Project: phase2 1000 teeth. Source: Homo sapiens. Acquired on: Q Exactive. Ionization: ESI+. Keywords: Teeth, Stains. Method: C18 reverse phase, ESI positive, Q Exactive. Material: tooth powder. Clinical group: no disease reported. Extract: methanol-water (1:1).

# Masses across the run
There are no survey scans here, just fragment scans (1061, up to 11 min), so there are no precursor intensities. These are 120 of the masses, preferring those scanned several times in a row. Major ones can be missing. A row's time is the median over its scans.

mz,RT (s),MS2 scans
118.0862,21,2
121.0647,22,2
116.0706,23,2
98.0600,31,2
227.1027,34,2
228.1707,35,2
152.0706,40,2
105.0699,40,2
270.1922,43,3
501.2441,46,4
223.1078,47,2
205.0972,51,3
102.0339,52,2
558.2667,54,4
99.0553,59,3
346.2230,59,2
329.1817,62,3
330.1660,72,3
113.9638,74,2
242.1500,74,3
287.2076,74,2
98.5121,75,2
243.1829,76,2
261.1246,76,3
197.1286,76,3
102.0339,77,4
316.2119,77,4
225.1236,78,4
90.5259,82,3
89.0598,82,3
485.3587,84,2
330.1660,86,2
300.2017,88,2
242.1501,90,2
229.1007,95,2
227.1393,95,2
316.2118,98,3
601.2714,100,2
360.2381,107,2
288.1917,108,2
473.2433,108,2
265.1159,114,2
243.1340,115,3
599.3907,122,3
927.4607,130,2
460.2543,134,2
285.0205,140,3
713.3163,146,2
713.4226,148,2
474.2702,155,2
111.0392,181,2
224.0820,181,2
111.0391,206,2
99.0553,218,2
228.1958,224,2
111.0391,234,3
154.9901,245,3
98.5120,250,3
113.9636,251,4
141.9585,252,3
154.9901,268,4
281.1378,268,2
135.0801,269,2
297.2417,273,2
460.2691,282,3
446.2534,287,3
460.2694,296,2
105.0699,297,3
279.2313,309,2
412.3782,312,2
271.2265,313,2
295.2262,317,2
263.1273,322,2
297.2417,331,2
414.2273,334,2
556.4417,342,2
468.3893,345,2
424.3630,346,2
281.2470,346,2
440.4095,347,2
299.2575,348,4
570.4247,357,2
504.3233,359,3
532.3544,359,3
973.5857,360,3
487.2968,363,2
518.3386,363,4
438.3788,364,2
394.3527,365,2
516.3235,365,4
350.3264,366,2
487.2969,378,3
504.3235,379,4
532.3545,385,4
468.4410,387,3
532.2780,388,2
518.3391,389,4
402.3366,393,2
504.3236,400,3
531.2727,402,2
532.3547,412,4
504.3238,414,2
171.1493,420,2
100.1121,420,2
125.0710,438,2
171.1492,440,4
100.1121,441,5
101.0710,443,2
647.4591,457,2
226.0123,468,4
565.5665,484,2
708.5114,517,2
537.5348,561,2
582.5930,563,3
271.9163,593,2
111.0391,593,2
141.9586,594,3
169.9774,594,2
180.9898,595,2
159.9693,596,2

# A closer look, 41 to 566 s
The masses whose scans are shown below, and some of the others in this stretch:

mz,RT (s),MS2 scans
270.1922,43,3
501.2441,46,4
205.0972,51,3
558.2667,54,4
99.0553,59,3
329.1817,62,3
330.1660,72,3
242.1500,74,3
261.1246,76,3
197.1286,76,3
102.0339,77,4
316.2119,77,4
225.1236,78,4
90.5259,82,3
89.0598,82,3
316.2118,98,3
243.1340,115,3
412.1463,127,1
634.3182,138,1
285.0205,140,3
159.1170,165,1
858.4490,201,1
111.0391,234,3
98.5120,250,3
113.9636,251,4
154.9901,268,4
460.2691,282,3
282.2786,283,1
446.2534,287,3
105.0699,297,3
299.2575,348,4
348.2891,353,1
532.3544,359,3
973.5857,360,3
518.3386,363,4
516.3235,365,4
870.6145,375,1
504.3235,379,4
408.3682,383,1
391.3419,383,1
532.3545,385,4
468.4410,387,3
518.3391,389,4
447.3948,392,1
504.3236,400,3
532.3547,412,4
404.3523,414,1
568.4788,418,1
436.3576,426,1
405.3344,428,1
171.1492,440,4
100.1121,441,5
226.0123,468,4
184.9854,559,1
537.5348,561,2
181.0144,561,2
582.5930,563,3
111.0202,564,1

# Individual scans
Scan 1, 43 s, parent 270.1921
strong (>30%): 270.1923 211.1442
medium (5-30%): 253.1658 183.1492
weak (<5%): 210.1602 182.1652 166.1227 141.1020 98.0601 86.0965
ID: Likely formula C12H23N5O2 ([M+H]+, ion C12H24N5O2+). Likely class: Carboxylic acids and derivatives.
Candidates for C12H23N5O2 [M+H]+, with the chance of each:
  cyclo(L-Leu-Arg), CC(C)CC1NC(=O)C(CCCNC(=N)N)NC1=O 44%
  CCC(C)C1NC(=O)C(CCCNC(=N)N)NC1=O (in silico) 7%
  none of these 49%
Peak assignments:
  270.1923 precursor
  253.1658 C12H21N4O2+ loss of NH3
  211.1442 C11H19N2O2+ loss of CH5N3
  210.1602 C11H20N3O+ loss of CH4N2O
  183.1492 C10H19N2O+ loss of C2H5N3O
  98.0601 C5H8NO+

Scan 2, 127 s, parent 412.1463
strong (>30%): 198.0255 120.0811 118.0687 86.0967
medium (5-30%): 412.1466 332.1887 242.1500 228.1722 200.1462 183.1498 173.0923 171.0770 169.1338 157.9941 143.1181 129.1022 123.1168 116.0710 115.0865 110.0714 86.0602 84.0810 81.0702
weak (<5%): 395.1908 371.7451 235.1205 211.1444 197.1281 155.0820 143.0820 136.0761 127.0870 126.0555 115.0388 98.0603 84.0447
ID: Likely formula C16H21N5O8 ([M+H]+, ion C16H22N5O8+). A better scan would help confirm this.
Candidates for C16H21N5O8 [M+H]+, with the chance of each:
  CCOC(=O)CC(Nc1ncnc2c1ncn2C1OC(CO)C(O)C1O)C(=O)O (in silico) 12%
  CCOC(=O)C(CC(=O)O)Nc1ncnc2c1ncn2C1OC(CO)C(O)C1O (in silico) 4%
  none of these 84%
Peak assignments:
  412.1466 precursor
  211.1444 C11H19N2O2+
  183.1498 C10H19N2O+
  173.0923 C7H13N2O3+
  171.0770 C7H11N2O3+
  169.1338 C9H17N2O+
  143.1181 C7H15N2O+
  143.0820 C6H11N2O2+
  136.0761 C8H10NO+
  129.1022 C6H13N2O+
  127.0870 C6H11N2O+
  123.1168 C9H15+
  120.0811 C8H10N+
  116.0710 C5H10NO2+
  115.0865 C5H11N2O+
  115.0388 C5H7O3+
  110.0714 C5H8N3+
  86.0967 C5H12N+
  86.0602 C4H8NO+
  84.0810 C5H10N+
  81.0702 C6H9+

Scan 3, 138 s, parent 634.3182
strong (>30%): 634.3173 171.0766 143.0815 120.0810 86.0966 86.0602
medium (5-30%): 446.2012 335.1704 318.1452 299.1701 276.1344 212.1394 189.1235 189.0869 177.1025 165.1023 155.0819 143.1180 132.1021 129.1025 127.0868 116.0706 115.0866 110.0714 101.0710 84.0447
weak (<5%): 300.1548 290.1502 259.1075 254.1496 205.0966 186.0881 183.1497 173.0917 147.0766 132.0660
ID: Likely formula C29H43N7O9 ([M+H]+, ion C29H44N7O9+). Likely class: Polypeptides.
Peak assignments:
  634.3173 precursor
  290.1502 C15H20N3O3+
  276.1344 C14H18N3O3+
  259.1075 C14H15N2O3+
  254.1496 C12H20N3O3+
  212.1394 C10H18N3O2+
  205.0966 C11H13N2O2+
  189.1235 C8H17N2O3+
  189.0869 C7H13N2O4+
  177.1025 C10H13N2O+
  173.0917 C7H13N2O3+
  171.0766 C7H11N2O3+
  165.1023 C9H13N2O+
  155.0819 C7H11N2O2+
  143.1180 C7H15N2O+
  143.0815 C6H11N2O2+
  132.1021 C6H14NO2+
  132.0660 C5H10NO3+
  129.1025 C6H13N2O+
  127.0868 C6H11N2O+
  120.0810 C8H10N+
  116.0706 C5H10NO2+
  115.0866 C5H11N2O+
  110.0714 C5H8N3+
  101.0710 C4H9N2O+
  86.0966 C5H12N+
  86.0602 C4H8NO+
  84.0447 C4H6NO+

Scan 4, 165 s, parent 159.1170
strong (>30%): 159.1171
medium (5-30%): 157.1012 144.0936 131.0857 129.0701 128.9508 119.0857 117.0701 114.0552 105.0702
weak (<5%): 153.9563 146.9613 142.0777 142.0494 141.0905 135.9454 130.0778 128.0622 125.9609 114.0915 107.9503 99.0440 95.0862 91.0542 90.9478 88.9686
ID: Composition C12H15+; not identified further.
Peak assignments:
  159.1171 precursor
  144.0936 C11H12+•
  131.0857 C10H11+ loss of C2H4
  129.0701 C10H9+ loss of C2H6
  119.0857 C9H11+ loss of C3H4
  117.0701 C9H9+ loss of C3H6
  105.0702 C8H9+ loss of C4H6
  91.0542 C7H7+ loss of C5H8

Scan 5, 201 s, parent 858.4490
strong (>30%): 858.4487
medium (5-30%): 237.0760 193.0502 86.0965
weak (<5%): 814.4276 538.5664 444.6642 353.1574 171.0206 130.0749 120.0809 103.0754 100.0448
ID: Fragments with one fitting formula: 120.0809 C8H10N+, 103.0754 C5H11O2+, 86.0965 C5H12N+. No formula scored well. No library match.

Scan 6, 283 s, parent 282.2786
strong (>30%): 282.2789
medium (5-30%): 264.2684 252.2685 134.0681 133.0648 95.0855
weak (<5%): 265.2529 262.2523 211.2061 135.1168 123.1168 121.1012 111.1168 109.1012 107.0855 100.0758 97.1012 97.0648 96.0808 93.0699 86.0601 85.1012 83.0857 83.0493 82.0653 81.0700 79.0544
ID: Ion formula probably C18H36NO+.
Peak assignments:
  282.2789 precursor
  265.2529 C18H33O+ loss of NH3
  264.2684 C18H34N+ loss of H2O
  252.2685 C17H34N+ loss of CH2O
  211.2061 C14H27O+ loss of C4H9N
  135.1168 C10H15+
  123.1168 C9H15+
  121.1012 C9H13+
  111.1168 C8H15+
  109.1012 C8H13+
  107.0855 C8H11+
  100.0758 C5H10NO+
  97.1012 C7H13+
  97.0648 C6H9O+
  96.0808 C6H10N+
  95.0855 C7H11+
  93.0699 C7H9+
  86.0601 C4H8NO+
  85.1012 C6H13+
  83.0857 C6H11+
  83.0493 C5H7O+
  82.0653 C5H8N+
  81.0700 C6H9+
  79.0544 C6H7+

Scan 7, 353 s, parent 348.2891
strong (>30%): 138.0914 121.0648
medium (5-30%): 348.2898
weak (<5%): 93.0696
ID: Composition C22H38NO2+; not identified further. Likely class: Phenols.
Peak assignments:
  348.2898 precursor
  138.0914 C8H12NO+
  121.0648 C8H9O+

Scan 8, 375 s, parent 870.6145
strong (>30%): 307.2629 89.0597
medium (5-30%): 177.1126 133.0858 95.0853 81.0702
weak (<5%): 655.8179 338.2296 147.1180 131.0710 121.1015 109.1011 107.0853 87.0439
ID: Ion formula probably C44H88NO15+.
Candidates for C44H84O15 [M+NH4]+, with the chance of each:
  CCCCCC=CCC=CCCCCCCCC(=O)OCCOCCOCCOCCOCCOCCOCCOCCOCCOCCOCCOCCOCCO (in silico) 14%
  none of these 86%
Peak assignments:
  307.2629 C20H35O2+
  177.1126 C8H17O4+
  133.0858 C6H13O3+
  95.0853 C7H11+
  89.0597 C4H9O2+
  87.0439 C4H7O2+
  81.0702 C6H9+

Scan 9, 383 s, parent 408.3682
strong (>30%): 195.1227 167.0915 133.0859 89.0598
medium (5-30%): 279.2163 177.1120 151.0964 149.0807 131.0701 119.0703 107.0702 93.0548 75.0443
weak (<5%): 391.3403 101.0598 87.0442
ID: Tentatively 2-[2-[2-(2-tetradecoxyethoxy)ethoxy]ethoxy]ethanol, CCCCCCCCCCCCCCOCCOCCOCCOCCO or a related isomer (C22H46O5, [M+NH4]+). Likely class: Organooxygen compounds. A better scan would help confirm this.
Peak assignments:
  279.2163 C14H31O5+
  195.1227 C8H19O5+
  167.0915 C6H15O5+
  151.0964 C6H15O4+
  149.0807 C6H13O4+
  131.0701 C6H11O3+
  119.0703 C5H11O3+
  107.0702 C4H11O3+
  93.0548 C3H9O3+
  75.0443 C3H7O2+

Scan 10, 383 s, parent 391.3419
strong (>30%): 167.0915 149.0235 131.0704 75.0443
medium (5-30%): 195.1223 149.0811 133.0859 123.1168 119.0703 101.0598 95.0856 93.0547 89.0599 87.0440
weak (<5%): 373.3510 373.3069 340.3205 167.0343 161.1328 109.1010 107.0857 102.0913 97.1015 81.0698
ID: Elutes with scan 9, and together they fit one molecule, C22H46O5, as [M+NH4]+ there and [M+H]+ here. So this ion is probably C22H47O5+.
Candidates for C22H46O5 [M+H]+, with the chance of each:
  CC(C)CCCC(C)CCCC(C)CCCOCC(O)COCC(O)CO 14%
  3-(3-hexadecoxy-2-hydroxypropoxy)propane-1,2-diol, CCCCCCCCCCCCCCCCOCC(O)COCC(O)CO 8%
  none of these 78%
Peak assignments:
  195.1223 C8H19O5+
  167.0915 C6H15O5+
  149.0811 C6H13O4+
  131.0704 C6H11O3+
  123.1168 C9H15+
  119.0703 C5H11O3+
  101.0598 C5H9O2+
  95.0856 C7H11+
  93.0547 C3H9O3+
  87.0440 C4H7O2+
  75.0443 C3H7O2+

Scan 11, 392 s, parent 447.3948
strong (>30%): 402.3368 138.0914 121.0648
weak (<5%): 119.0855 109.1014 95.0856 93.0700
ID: Likely formula C28H47NO2 ([M+NH4]+, ion C28H51N2O2+).
Peak assignments:
  402.3368 C26H44NO2+ loss of C2H7N
  138.0914 C8H12NO+
  121.0648 C8H9O+
  109.1014 C8H13+
  95.0856 C7H11+
  93.0700 C7H9+

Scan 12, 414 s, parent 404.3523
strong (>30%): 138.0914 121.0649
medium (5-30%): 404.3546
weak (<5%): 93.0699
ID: Ion formula probably C24H47NNaO2+. This ion alone may not settle the call.
Peak assignments:
  404.3546 precursor
  138.0914 C8H12NO+
  121.0649 C8H9O+

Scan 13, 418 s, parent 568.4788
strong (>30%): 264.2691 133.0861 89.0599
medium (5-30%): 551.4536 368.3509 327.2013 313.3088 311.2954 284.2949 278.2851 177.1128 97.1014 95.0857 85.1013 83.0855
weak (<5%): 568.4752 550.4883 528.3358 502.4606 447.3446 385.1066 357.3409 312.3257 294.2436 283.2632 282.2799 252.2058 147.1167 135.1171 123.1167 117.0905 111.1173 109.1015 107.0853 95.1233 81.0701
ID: Composition C30H66NO8+; not identified further. Likely class: Organooxygen compounds.
Peak assignments:
  568.4752 precursor
  551.4536 C30H63O8+ loss of NH3
  327.2013 C14H31O8+
  312.3257 C20H42NO+
  311.2954 C20H39O2+
  284.2949 C18H38NO+
  282.2799 C18H36NO+
  278.2851 C19H36N+
  264.2691 C18H34N+
  97.1014 C7H13+
  95.0857 C7H11+
  85.1013 C6H13+
  83.0855 C6H11+
  81.0701 C6H9+

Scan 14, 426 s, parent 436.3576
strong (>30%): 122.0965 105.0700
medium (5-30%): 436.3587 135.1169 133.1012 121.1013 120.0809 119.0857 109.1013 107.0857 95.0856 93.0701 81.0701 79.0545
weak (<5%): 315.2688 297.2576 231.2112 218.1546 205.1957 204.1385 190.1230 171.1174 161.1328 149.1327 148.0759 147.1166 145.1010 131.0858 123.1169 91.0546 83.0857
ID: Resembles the [M+H]+ spectrum of FA 22:4 amide of tyramine (m/z 452.3523); the precursor differs by -O. Ion C30H46NO+, neutral C30H45NO. Most simply one oxygen fewer (a deoxy form), position undetermined.
Peak assignments:
  436.3587 precursor
  315.2688 C22H35O+
  297.2576 C22H33+
  231.2112 C17H27+
  218.1546 C14H20NO+
  205.1957 C15H25+
  204.1385 C13H18NO+
  190.1230 C12H16NO+
  171.1174 C13H15+
  161.1328 C12H17+
  149.1327 C11H17+
  148.0759 C9H10NO+
  147.1166 C11H15+
  145.1010 C11H13+
  135.1169 C10H15+
  133.1012 C10H13+
  131.0858 C10H11+
  123.1169 C9H15+
  122.0965 C8H12N+
  121.1013 C9H13+
  120.0809 C8H10N+
  119.0857 C9H11+
  109.1013 C8H13+
  107.0857 C8H11+
  105.0700 C8H9+
  95.0856 C7H11+
  93.0701 C7H9+
  91.0546 C7H7+
  83.0857 C6H11+
  81.0701 C6H9+
  79.0545 C6H7+

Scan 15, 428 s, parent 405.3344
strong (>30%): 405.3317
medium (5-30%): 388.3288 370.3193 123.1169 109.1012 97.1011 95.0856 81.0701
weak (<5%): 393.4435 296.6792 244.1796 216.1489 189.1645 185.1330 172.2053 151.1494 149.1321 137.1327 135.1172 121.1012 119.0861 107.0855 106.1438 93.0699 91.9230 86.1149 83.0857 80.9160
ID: Fragments with one fitting formula: 172.2053 C11H26N+, 149.1321 C11H17+, 137.1327 C10H17+, 135.1172 C10H15+, 123.1169 C9H15+, 121.1012 C9H13+, 119.0861 C9H11+, 109.1012 C8H13+, 107.0855 C8H11+, 97.1011 C7H13+, 95.0856 C7H11+, 93.0699 C7H9+, 83.0857 C6H11+, 81.0701 C6H9+. No formula scored well. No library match.

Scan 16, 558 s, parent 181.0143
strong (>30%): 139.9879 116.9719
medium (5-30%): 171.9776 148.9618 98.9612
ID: Reads as inorganic or metal-containing ion.

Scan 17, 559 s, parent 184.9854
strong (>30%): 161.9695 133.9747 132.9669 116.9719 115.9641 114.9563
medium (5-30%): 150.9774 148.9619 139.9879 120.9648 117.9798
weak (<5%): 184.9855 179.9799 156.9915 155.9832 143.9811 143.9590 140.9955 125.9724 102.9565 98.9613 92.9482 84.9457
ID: Reads as inorganic or metal-containing ion.

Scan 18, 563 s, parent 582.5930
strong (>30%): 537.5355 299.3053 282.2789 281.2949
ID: Tentatively N-[2-(hexadecanoylamino)ethyl]octadecanamide, CCCCCCCCCCCCCCCCCC(=O)NCCNC(=O)CCCCCCCCCCCCCCC or a related isomer (C36H72N2O2, [M+NH4]+).
Peak assignments:
  537.5355 C34H69N2O2+ loss of C2H7N
  299.3053 C18H39N2O+
  282.2789 C18H36NO+
  281.2949 C18H37N2+

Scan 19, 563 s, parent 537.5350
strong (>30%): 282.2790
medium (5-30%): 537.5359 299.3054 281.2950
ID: Likely N-[2-(hexadecanoylamino)ethyl]hexadecanamide, CCCCCCCCCCCCCCCC(=O)NCCNC(=O)CCCCCCCCCCCCCCC or a close isomer (C34H68N2O2, [M+H]+).
Peak assignments:
  537.5359 precursor
  299.3054 C18H39N2O+
  282.2790 C18H36NO+
  281.2950 C18H37N2+

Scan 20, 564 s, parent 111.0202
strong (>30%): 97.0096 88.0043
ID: Ion formula probably C2H8O3P+. A better scan would help confirm this. Much of the strong signal is not assigned to this ion.

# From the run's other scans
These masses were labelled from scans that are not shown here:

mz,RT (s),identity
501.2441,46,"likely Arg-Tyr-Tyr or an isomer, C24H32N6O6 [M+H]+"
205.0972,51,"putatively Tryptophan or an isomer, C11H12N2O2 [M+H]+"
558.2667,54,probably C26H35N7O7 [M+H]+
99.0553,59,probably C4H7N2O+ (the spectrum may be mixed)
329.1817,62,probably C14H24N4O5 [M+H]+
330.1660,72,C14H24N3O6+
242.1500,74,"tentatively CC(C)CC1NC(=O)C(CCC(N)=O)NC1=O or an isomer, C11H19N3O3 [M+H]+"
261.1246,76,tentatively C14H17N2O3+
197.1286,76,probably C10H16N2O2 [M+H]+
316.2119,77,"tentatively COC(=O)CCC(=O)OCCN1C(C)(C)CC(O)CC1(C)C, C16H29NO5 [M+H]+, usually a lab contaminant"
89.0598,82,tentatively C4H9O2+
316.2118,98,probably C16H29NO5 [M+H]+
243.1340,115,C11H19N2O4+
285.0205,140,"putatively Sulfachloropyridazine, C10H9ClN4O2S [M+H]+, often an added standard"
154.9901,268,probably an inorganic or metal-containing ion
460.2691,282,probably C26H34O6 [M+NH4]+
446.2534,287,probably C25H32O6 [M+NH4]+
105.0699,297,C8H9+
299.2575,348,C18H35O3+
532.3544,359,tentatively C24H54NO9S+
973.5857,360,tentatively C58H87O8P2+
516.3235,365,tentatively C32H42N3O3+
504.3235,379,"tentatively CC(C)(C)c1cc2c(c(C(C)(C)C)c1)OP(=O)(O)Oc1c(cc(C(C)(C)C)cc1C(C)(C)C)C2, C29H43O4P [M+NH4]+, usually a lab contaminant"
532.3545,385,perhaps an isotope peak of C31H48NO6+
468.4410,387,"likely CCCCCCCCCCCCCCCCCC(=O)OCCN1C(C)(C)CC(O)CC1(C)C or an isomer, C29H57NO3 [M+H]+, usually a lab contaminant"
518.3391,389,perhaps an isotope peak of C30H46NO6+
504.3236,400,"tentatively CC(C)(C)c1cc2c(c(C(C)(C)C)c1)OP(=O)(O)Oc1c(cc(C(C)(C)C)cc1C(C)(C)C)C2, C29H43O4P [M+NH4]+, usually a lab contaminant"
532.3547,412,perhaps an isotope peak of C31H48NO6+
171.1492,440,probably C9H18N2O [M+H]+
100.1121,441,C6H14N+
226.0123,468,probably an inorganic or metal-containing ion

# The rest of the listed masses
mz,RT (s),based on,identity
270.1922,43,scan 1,probably C12H23N5O2 [M+H]+
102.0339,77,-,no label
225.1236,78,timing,probably [M+H-NH3]+ of the molecule that gives 242.1500 (tentatively CC(C)CC1NC(=O)C(CCC(N)=O)NC1=O or an isomer)
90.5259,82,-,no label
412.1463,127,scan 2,probably C16H21N5O8 [M+H]+
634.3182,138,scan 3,probably C29H43N7O9 [M+H]+
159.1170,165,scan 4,C12H15+
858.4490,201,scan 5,no label
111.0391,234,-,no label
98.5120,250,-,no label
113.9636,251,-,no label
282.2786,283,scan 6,tentatively C18H36NO+
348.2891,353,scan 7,C22H38NO2+
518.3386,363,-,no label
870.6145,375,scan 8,"tentatively C44H88NO15+, in a PEG-type series, so probably a contaminant"
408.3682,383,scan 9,"tentatively 2-[2-[2-(2-tetradecoxyethoxy)ethoxy]ethoxy]ethanol or an isomer, C22H46O5 [M+NH4]+, usually a lab contaminant"
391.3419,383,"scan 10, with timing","probably [M+H]+ of the molecule that gives 408.3682 (C22H46O5), usually a lab contaminant"
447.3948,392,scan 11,probably C28H47NO2 [M+NH4]+
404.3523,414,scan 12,tentatively C24H47NNaO2+
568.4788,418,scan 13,C30H66NO8+
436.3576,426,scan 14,probably C30H45NO [M+H]+
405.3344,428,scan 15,no label
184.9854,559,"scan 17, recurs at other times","probably an inorganic or metal-containing ion (perhaps background, or a peak's tail)"
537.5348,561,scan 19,"likely N-[2-(hexadecanoylamino)ethyl]hexadecanamide or an isomer, C34H68N2O2 [M+H]+, usually a lab contaminant"
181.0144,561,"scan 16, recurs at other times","probably an inorganic or metal-containing ion (perhaps background, or a peak's tail)"
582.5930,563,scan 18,"tentatively N-[2-(hexadecanoylamino)ethyl]octadecanamide or an isomer, C36H72N2O2 [M+NH4]+, usually a lab contaminant"
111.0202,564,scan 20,tentatively C2H8O3P+ (the spectrum may be mixed)

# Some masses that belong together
- At 74 s, 2 masses probably come from one molecule, tentatively CC(C)CC1NC(=O)C(CCC(N)=O)NC1=O or an isomer (C11H19N3O3): 242.1500 [M+H]+ and 225.1236 [M+H-NH3]+.
- At 383 s, 2 masses probably come from one molecule, tentatively 2-[2-[2-(2-tetradecoxyethoxy)ethoxy]ethoxy]ethanol or an isomer (C22H46O5), usually a lab contaminant: 408.3682 [M+NH4]+ and 391.3419 [M+H]+.